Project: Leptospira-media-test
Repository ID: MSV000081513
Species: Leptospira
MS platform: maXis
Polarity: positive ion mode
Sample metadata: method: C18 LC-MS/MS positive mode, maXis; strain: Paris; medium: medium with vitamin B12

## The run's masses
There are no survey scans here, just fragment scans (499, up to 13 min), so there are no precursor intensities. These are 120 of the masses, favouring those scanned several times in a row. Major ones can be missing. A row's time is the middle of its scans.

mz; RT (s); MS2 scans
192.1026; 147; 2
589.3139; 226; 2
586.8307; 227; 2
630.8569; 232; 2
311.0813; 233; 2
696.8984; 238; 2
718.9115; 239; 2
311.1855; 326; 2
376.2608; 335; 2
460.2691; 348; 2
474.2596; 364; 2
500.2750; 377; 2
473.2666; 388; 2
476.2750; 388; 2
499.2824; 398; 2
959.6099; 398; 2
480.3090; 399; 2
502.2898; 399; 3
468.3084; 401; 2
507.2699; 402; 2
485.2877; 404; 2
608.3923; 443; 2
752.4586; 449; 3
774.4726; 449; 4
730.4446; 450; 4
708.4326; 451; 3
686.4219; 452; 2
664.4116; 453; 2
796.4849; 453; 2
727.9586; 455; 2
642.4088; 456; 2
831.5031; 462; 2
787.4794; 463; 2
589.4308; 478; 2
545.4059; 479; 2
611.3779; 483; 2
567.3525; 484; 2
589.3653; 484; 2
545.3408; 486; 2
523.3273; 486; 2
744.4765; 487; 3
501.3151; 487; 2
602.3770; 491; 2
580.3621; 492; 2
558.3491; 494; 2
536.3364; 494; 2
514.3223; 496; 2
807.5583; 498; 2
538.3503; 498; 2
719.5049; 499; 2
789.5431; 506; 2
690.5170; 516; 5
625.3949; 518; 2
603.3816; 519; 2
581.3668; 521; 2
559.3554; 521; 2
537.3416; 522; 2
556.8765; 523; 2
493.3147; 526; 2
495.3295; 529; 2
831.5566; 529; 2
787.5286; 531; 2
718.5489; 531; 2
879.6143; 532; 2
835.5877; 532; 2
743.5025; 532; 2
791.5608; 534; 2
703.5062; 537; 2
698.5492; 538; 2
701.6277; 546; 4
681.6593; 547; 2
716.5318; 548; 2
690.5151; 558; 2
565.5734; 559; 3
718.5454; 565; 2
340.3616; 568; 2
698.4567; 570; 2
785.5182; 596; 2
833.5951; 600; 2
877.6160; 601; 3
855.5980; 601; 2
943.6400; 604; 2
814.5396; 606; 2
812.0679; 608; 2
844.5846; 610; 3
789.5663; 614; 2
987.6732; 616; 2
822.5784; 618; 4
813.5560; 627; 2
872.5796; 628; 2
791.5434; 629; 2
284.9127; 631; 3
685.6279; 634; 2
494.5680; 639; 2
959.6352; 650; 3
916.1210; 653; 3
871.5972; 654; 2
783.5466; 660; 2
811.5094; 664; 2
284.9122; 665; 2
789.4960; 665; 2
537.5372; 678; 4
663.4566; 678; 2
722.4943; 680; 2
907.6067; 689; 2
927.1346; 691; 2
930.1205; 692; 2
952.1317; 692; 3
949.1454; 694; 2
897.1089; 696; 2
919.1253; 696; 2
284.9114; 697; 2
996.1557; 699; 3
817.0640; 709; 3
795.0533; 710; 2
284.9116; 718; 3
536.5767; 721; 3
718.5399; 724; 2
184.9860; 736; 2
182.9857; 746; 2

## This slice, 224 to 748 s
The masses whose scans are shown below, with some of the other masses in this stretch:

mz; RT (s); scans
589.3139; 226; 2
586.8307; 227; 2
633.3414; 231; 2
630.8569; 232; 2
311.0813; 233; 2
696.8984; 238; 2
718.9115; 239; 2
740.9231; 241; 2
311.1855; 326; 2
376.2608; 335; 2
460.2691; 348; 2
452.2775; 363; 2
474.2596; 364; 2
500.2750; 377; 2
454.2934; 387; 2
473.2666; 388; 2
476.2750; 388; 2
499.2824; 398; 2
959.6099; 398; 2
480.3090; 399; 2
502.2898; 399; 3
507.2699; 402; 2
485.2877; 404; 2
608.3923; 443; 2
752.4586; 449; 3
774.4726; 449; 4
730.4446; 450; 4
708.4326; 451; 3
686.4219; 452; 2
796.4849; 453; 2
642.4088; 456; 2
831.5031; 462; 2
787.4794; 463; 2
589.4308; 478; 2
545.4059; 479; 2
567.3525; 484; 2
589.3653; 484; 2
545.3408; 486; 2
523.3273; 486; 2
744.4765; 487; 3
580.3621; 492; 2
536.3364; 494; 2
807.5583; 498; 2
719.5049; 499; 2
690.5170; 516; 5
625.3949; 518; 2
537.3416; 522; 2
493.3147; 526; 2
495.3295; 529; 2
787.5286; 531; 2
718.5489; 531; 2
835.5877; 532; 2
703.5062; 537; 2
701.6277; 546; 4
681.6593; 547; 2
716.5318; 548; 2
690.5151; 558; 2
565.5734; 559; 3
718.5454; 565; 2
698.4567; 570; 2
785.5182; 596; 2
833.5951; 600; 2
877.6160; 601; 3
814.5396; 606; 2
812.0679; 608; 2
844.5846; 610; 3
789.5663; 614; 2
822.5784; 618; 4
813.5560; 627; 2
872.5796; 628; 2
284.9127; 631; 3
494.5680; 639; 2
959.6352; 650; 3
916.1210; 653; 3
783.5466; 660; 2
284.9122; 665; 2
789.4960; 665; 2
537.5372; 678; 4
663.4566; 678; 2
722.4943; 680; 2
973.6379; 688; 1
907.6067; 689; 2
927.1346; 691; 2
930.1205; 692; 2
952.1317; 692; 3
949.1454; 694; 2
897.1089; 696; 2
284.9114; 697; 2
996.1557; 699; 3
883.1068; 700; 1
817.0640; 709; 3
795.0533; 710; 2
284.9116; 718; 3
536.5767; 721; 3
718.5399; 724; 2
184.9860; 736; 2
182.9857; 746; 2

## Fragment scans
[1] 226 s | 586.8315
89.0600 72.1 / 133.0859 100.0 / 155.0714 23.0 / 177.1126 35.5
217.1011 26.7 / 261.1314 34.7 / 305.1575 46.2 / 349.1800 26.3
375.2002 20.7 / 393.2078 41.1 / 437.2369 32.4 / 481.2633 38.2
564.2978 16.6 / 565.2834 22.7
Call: Small ions: 89.0600 C4H9O2+. Often a marker: 89.0600 (polyethylene glycol unit); isomers are possible. Formula: undetermined. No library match.

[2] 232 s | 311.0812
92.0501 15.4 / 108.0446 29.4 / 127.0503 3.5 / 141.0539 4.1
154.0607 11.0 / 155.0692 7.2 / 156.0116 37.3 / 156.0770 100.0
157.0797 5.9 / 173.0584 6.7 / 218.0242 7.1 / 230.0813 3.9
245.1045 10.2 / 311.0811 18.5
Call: [M+H]+ of C12H14N4O4S, probably Sulfadimethoxine, COc1cc(NS(=O)(=O)c2ccc(N)cc2)nc(OC)n1. Estimated probability 0.79. Likely class: Benzene and substituted derivatives.
Possible structures for C12H14N4O4S [M+H]+ (probability): Sulfadimethoxine, COc1cc(NS(=O)(=O)c2ccc(N)cc2)nc(OC)n1, p=0.79 | sulphamoprine, COc1cc(OC)nc(NS(=O)(=O)c2ccc(N)cc2)n1, p=0.09 | Sulfadoxine, COc1ncnc(NS(=O)(=O)c2ccc(N)cc2)c1OC, p=0.05 | something else, p=0.07
Peaks: 311.0811 C12H15N4O4S+ (precursor) | 156.0770 C6H10N3O2+ | 156.0116 C6H6NO2S+ | 154.0607 C6H8N3O2+ | 141.0539 C7H9O3+ | 108.0446 C6H6NO+ | 92.0501 C6H6N+

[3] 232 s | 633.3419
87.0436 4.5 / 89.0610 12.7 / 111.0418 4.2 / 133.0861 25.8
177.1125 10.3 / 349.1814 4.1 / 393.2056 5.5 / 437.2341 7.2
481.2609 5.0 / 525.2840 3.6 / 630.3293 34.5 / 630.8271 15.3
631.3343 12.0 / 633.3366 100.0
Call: Small ions: 87.0436 C4H7O2+. Formula: undetermined. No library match.

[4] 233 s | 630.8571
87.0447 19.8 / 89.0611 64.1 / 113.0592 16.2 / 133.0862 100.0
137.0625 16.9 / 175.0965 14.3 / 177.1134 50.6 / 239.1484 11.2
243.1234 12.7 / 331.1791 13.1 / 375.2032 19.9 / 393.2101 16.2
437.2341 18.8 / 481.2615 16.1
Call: Small ions: 87.0447 C4H7O2+. Formula: undetermined. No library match.

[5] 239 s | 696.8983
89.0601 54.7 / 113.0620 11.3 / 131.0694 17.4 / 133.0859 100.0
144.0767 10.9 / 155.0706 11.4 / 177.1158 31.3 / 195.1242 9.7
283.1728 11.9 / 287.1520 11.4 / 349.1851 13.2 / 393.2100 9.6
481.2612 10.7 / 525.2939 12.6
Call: Small ions: 155.0706 C8H11O3+, 144.0767 C5H10N3O2+, 89.0601 C4H9O2+. Often a marker: 89.0601 (polyethylene glycol unit); isomers are possible. Formula: undetermined. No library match.

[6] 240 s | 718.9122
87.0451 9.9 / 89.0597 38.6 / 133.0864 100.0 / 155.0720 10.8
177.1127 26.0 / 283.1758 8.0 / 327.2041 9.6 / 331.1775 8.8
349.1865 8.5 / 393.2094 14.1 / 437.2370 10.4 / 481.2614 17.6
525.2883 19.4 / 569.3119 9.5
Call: Small ions: 89.0597 C4H9O2+. Often a marker: 89.0597 (polyethylene glycol unit); isomers are possible. Formula: undetermined. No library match.

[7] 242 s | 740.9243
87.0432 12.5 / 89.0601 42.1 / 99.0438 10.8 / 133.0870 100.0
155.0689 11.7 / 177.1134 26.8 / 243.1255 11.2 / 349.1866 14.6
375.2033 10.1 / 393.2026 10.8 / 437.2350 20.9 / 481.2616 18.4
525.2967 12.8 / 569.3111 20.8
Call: Small ions: 99.0438 C5H7O2+, 89.0601 C4H9O2+. Often a marker: 89.0601 (polyethylene glycol unit); isomers are possible. Formula: undetermined. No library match.

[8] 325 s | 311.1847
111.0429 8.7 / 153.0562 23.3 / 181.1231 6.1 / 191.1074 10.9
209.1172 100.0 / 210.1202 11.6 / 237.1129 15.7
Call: Best ion formula, uncertain: C17H27O5+. A better scan would help confirm this. Estimated probability 0.70.
Peaks: 237.1129 C13H17O4+ (C4H10O lost) | 209.1172 C12H17O3+ | 191.1074 C12H15O2+ | 181.1231 C11H17O2+

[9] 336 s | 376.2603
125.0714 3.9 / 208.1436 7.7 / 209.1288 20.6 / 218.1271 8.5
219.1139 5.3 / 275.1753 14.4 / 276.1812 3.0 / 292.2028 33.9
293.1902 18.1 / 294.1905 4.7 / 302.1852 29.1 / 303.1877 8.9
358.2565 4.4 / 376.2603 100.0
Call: [M+H]+ of C21H33N3O3, probably CC(C)(C)C(=O)Nc1cc(NC(=O)C(C)(C)C)cc(NC(=O)C(C)(C)C)c1. Estimated probability 0.70. Likely class: Benzene and substituted derivatives.
Possible structures for C21H33N3O3 [M+H]+ (probability): CC(C)(C)C(=O)Nc1cc(NC(=O)C(C)(C)C)cc(NC(=O)C(C)(C)C)c1, p=0.70 | something else, p=0.30
Peaks: 376.2603 C21H34N3O3+ (precursor) | 302.1852 C17H24N3O2+ (C4H10O lost) | 275.1753 C16H23N2O2+ | 209.1288 C11H17N2O2+ | 208.1436 C11H18N3O+ | 125.0714 C6H9N2O+

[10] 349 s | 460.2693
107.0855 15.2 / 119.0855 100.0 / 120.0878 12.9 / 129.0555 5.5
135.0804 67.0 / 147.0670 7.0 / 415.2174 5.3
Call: Small ions: 135.0804 C9H11O+, 119.0855 C9H11+, 107.0855 C8H11+. Formula: undetermined. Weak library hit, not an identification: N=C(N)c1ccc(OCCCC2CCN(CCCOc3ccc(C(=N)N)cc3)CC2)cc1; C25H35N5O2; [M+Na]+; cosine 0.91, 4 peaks.

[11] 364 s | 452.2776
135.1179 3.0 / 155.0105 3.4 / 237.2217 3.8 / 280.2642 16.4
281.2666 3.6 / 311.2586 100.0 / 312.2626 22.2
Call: [M+H]+ of LPE 16:1, C21H42NO7P (rule-based lipid annotation). The chain is known only by its carbons and double bonds.
Peaks: 311.2586 C19H35O3+ | 280.2642 C18H34NO+

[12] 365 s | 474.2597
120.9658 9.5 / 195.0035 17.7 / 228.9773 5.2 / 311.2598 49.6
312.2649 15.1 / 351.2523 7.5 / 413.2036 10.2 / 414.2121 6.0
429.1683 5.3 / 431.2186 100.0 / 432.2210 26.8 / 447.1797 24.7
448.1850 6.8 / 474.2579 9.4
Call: Elutes with scan 11, and together they fit one molecule, C21H42NO7P, as [M+H]+ there and [M+Na]+ here. Tentatively the lipid LPE 16:1 (C21H42NO7P, [M+Na]+).

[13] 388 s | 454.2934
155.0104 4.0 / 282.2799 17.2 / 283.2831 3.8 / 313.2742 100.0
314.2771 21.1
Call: Level 3: LPE 16:0 | C21H44NO7P | [M+H]+. Branching and the place of the chain on the backbone are not determined.
Peaks: 313.2742 C19H37O3+ | 282.2799 C18H36NO+

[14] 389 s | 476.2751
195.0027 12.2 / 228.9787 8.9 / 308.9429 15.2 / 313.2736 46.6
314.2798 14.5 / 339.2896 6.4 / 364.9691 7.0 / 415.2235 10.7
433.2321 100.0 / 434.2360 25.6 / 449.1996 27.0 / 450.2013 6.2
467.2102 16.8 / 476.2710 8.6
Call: Comes out with scan 13, and the two masses fit one molecule, C21H44NO7P, as [M+H]+ there and [M+Na]+ here. Tentatively the lipid LPE 16:0 (C21H44NO7P, [M+Na]+). Estimated probability 0.58.
Peaks: 476.2710 C21H44NNaO7P+ (precursor) | 433.2321 C19H39NaO7P+ (C2H5N lost) | 415.2235 C19H37NaO6P+ (C2H7NO lost) | 313.2736 C19H37O3+ | 195.0027 C3H9NaO6P+

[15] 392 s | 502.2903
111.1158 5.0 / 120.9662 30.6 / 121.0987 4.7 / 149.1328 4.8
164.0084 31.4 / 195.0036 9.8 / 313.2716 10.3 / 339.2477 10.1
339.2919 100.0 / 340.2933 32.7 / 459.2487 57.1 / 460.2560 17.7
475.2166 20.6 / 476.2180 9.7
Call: Composition C23H46NNaO7P+; not identified further. Another ion of the same compound would help confirm this.

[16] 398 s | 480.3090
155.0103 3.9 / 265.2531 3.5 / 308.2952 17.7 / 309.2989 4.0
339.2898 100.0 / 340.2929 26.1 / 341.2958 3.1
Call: Lipid: LPE 18:1 (C23H46NO7P, [M+H]+).
Peaks: 339.2898 C21H39O3+ | 308.2952 C20H38NO+

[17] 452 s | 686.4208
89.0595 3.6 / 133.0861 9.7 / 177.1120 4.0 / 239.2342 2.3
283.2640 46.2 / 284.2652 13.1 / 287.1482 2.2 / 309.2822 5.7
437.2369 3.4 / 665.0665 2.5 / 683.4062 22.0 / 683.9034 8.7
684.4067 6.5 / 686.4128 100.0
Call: Small ions: 89.0595 C4H9O2+. Formula: undetermined. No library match.

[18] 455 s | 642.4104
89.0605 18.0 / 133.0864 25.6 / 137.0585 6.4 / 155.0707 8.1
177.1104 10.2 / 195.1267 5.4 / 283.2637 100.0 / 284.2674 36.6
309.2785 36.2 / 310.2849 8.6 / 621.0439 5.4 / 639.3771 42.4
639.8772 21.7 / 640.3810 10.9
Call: Small ions: 155.0707 C8H11O3+. Formula: undetermined. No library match.

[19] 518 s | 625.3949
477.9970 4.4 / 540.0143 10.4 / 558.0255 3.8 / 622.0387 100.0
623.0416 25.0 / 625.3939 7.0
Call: Best ion formula, uncertain: C34H57O10+. The call may need more than this one scan. Much of the strong signal is not assigned to this ion.

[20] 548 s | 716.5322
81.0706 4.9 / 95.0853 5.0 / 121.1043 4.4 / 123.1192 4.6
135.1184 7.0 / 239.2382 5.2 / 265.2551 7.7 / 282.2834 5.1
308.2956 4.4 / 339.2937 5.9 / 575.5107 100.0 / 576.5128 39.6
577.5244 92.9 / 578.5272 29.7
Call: Precursor loses C2H8NO4P to 575.5107. Small ions: 95.0853 C7H11+. Formula: undetermined. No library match.

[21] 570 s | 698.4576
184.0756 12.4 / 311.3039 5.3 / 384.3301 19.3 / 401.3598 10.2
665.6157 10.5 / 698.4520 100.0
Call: Likely siloxane background ion. A better scan would help confirm this. Estimated probability 0.90.

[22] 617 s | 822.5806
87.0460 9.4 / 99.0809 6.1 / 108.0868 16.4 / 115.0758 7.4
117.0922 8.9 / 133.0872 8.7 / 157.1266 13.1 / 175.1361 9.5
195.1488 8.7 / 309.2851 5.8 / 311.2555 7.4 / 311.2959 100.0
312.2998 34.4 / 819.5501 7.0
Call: Small ions: 115.0758 C6H11O2+, 99.0809 C6H11O+. Formula: undetermined. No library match.

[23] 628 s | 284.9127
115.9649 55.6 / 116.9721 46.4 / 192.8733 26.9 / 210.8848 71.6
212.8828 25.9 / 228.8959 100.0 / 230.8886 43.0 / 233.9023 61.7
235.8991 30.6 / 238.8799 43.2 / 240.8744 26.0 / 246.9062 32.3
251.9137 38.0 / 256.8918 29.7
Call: Likely inorganic or metal-containing ion. Estimated probability 0.80.

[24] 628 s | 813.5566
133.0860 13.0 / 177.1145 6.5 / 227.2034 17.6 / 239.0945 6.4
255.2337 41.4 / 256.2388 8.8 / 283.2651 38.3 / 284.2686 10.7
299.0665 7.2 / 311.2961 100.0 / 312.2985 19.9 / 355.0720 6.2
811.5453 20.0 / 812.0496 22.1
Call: Formula: undetermined. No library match.

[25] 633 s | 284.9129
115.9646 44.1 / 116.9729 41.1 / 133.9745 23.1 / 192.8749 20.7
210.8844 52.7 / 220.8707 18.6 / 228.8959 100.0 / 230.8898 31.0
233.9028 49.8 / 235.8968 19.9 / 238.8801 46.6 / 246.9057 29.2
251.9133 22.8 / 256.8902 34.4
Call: Likely inorganic or metal-containing ion. Estimated probability 0.80.

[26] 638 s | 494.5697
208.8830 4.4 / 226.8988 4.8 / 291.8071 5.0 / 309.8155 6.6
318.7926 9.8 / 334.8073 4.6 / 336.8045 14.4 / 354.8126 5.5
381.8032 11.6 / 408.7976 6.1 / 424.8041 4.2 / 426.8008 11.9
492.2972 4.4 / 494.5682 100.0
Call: Likely inorganic or metal-containing ion. Estimated probability 0.65.

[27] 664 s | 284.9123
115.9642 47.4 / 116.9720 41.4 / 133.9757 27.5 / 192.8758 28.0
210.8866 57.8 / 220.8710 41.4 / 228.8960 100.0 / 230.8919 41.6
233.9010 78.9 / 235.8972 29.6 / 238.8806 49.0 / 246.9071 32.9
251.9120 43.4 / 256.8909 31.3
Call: Likely inorganic or metal-containing ion. Estimated probability 0.80.

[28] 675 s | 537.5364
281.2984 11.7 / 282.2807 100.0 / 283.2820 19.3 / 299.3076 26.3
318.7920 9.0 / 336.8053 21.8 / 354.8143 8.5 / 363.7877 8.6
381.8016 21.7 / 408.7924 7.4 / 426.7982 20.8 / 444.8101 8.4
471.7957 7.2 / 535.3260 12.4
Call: Composition C34H69N2O2+; not identified further. A better scan would help confirm this.

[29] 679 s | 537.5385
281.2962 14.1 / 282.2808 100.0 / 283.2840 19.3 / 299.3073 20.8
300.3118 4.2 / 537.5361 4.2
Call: Best ion formula, uncertain: C34H69N2O2+. A better scan would help confirm this.

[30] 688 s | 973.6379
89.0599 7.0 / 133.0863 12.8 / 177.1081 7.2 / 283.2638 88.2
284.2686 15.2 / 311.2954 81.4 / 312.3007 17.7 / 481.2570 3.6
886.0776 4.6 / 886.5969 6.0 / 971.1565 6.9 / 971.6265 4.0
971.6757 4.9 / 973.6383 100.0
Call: Small ions: 89.0599 C4H9O2+. Formula: undetermined. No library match.

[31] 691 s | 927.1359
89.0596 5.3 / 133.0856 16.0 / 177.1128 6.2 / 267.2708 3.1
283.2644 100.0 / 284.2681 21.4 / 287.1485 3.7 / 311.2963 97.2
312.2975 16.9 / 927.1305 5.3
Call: Small ions: 89.0596 C4H9O2+. Formula: undetermined. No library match.

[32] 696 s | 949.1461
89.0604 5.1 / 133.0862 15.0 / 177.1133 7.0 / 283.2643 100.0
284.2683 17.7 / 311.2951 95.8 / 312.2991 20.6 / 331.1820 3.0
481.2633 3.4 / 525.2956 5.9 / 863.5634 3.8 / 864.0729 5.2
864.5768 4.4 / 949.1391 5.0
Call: Small ions: 89.0604 C4H9O2+. Formula: undetermined. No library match.

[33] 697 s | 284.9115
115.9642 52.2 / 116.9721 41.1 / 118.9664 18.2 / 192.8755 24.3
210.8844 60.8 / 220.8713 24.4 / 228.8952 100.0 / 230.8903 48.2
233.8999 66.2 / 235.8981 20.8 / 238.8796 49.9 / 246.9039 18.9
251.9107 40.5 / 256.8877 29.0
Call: Likely inorganic or metal-containing ion. Estimated probability 0.80.

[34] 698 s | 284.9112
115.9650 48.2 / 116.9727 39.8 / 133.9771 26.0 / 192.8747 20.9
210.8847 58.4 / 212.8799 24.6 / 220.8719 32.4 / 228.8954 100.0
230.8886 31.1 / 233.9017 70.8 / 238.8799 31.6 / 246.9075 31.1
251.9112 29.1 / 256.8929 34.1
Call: Likely inorganic or metal-containing ion. Estimated probability 0.80.

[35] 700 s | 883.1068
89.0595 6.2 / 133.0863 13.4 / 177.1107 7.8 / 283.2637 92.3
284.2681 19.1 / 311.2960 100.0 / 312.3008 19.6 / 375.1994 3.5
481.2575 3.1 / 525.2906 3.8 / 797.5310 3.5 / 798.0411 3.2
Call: Small ions: 89.0595 C4H9O2+. Formula: undetermined. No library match.

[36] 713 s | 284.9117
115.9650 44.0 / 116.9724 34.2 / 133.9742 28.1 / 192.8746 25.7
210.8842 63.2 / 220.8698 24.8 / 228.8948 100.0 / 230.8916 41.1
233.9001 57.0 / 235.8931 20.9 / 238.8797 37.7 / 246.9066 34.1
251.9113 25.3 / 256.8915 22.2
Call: Likely inorganic or metal-containing ion. Estimated probability 0.80.

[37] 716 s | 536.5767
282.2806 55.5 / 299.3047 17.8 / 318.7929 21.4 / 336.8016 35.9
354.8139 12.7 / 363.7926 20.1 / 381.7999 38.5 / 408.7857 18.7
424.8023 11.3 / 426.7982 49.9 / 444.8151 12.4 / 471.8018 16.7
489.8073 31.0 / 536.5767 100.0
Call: Likely inorganic or metal-containing ion. Estimated probability 0.80.

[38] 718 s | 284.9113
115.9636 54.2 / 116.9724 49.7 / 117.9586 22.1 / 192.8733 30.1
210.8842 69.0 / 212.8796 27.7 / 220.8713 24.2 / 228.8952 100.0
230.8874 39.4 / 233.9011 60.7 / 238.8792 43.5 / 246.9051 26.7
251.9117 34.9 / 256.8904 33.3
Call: Likely inorganic or metal-containing ion. Estimated probability 0.80.

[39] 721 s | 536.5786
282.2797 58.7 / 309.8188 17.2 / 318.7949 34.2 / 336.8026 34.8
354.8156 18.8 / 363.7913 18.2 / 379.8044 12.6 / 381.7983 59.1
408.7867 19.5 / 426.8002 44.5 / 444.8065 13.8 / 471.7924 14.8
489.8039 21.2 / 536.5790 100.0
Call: Likely inorganic or metal-containing ion. A better scan would help confirm this. Estimated probability 0.78.

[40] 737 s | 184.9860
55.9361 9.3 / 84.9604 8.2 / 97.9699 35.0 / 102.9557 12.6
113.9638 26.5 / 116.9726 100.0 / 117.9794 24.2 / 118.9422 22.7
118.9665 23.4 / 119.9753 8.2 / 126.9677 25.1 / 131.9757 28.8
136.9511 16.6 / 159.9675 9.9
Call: Likely inorganic or metal-containing ion. Estimated probability 0.80.

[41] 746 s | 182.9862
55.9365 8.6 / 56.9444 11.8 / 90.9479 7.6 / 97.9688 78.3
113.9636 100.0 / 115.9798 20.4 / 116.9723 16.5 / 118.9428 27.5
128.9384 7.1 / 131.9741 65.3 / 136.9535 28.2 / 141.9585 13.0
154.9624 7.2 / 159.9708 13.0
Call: Likely inorganic or metal-containing ion. Estimated probability 0.80.

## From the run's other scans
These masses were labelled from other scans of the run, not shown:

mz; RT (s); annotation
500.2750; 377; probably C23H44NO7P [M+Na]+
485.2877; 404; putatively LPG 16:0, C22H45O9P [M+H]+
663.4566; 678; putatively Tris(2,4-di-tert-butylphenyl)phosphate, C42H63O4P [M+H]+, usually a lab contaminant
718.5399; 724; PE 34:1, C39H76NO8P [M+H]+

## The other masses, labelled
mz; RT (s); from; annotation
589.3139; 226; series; probably a PEG-type polymer or detergent, in a series with steps of C2H4O
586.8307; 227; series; probably a PEG-type polymer or detergent, in a series with steps of C2H4O
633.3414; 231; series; probably a PEG-type polymer or detergent, in a series with steps of C2H4O
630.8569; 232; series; probably a PEG-type polymer or detergent, in a series with steps of C2H4O
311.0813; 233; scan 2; likely Sulfadimethoxine, C12H14N4O4S [M+H]+, often an added standard
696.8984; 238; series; probably a PEG-type polymer or detergent, in a series with steps of C2H4O
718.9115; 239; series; probably a PEG-type polymer or detergent, in a series with steps of C2H4O
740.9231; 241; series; probably a PEG-type polymer or detergent, in a series with steps of C2H4O
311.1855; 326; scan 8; tentatively C17H27O5+
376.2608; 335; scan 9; likely CC(C)(C)C(=O)Nc1cc(NC(=O)C(C)(C)C)cc(NC(=O)C(C)(C)C)c1, C21H33N3O3 [M+H]+, usually a lab contaminant
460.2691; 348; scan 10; unknown
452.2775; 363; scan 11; LPE 16:1, C21H42NO7P [M+H]+
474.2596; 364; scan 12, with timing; probably [M+Na]+ of the molecule that gives 452.2775 (LPE 16:1)
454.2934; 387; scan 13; LPE 16:0, C21H44NO7P [M+H]+
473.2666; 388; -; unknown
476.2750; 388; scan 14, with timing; probably [M+Na]+ of the molecule that gives 454.2934 (LPE 16:0)
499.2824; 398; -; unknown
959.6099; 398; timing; probably [2M+H]+ of the molecule that gives 480.3090 (LPE 18:1)
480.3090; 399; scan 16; LPE 18:1, C23H46NO7P [M+H]+
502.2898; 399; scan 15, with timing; probably [M+Na]+ of the molecule that gives 480.3090 (LPE 18:1)
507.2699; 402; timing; probably [M+Na]+ of the molecule that gives 485.2877 (putatively LPG 16:0)
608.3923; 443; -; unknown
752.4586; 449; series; probably a PEG-type polymer or detergent, in a series with steps of C2H4O
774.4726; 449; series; probably a PEG-type polymer or detergent, in a series with steps of C2H4O
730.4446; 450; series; probably a PEG-type polymer or detergent, in a series with steps of C2H4O
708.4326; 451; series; probably a PEG-type polymer or detergent, in a series with steps of C2H4O
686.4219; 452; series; probably a PEG-type polymer or detergent, in a series with steps of C2H4O
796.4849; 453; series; probably a PEG-type polymer or detergent, in a series with steps of C2H4O
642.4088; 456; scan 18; unknown
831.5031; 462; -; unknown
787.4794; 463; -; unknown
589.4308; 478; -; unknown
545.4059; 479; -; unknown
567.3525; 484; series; probably a PEG-type polymer or detergent, in a series with steps of C2H4O
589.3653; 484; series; probably a PEG-type polymer or detergent, in a series with steps of C2H4O
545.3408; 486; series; probably a PEG-type polymer or detergent, in a series with steps of C2H4O
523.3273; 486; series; probably a PEG-type polymer or detergent, in a series with steps of C2H4O
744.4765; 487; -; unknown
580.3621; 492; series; probably a PEG-type polymer or detergent, in a series with steps of C2H4O
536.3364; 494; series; probably a PEG-type polymer or detergent, in a series with steps of C2H4O
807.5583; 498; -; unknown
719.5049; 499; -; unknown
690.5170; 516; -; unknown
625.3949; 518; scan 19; tentatively C34H57O10+ (the spectrum may be mixed), in a PEG-type series, so probably a contaminant
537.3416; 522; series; probably a PEG-type polymer or detergent, in a series with steps of C2H4O
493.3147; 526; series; probably a PEG-type polymer or detergent, in a series with steps of C2H4O
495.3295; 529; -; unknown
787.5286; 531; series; probably a PEG-type polymer or detergent, in a series with steps of C2H4O
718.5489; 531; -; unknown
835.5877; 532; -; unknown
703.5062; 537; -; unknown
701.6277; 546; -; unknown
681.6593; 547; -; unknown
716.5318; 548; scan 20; unknown
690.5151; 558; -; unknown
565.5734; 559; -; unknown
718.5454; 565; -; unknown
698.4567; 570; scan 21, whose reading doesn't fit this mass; unknown
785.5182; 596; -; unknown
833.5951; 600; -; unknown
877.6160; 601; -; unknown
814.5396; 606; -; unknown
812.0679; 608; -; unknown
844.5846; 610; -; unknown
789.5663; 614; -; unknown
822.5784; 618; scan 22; unknown
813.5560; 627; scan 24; unknown
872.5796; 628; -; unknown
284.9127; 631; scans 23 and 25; probably an inorganic or metal-containing ion
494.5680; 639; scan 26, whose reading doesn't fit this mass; unknown
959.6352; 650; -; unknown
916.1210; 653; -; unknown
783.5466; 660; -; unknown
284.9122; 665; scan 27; probably an inorganic or metal-containing ion
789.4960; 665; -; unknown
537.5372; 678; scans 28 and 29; probably C34H69N2O2+
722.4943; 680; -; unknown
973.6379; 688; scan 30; unknown
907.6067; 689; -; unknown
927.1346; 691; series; probably a PEG-type polymer or detergent, in a series with steps of C2H4O
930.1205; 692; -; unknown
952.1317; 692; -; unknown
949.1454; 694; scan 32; unknown
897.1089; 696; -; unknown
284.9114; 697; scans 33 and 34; probably an inorganic or metal-containing ion
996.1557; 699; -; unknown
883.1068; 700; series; probably a PEG-type polymer or detergent, in a series with steps of C2H4O
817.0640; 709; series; probably a PEG-type polymer or detergent, in a series with steps of C2H4O
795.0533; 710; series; probably a PEG-type polymer or detergent, in a series with steps of C2H4O
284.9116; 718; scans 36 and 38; probably an inorganic or metal-containing ion
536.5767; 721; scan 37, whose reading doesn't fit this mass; unknown
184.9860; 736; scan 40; probably an inorganic or metal-containing ion
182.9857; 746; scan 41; probably an inorganic or metal-containing ion

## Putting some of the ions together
- At 363 s, 2 masses probably come from one molecule, LPE 16:1 (C21H42NO7P): 452.2775 [M+H]+ and 474.2596 [M+Na]+.
- At 387 s, 2 masses probably come from one molecule, LPE 16:0 (C21H44NO7P): 454.2934 [M+H]+ and 476.2750 [M+Na]+.
- At 399 s, 3 masses probably come from one molecule, LPE 18:1 (C23H46NO7P): 480.3090 [M+H]+, 502.2898 [M+Na]+ and 959.6099 [2M+H]+.
- At 404 s, 2 masses probably come from one molecule, putatively LPG 16:0 (C22H45O9P): 485.2877 [M+H]+ and 507.2699 [M+Na]+.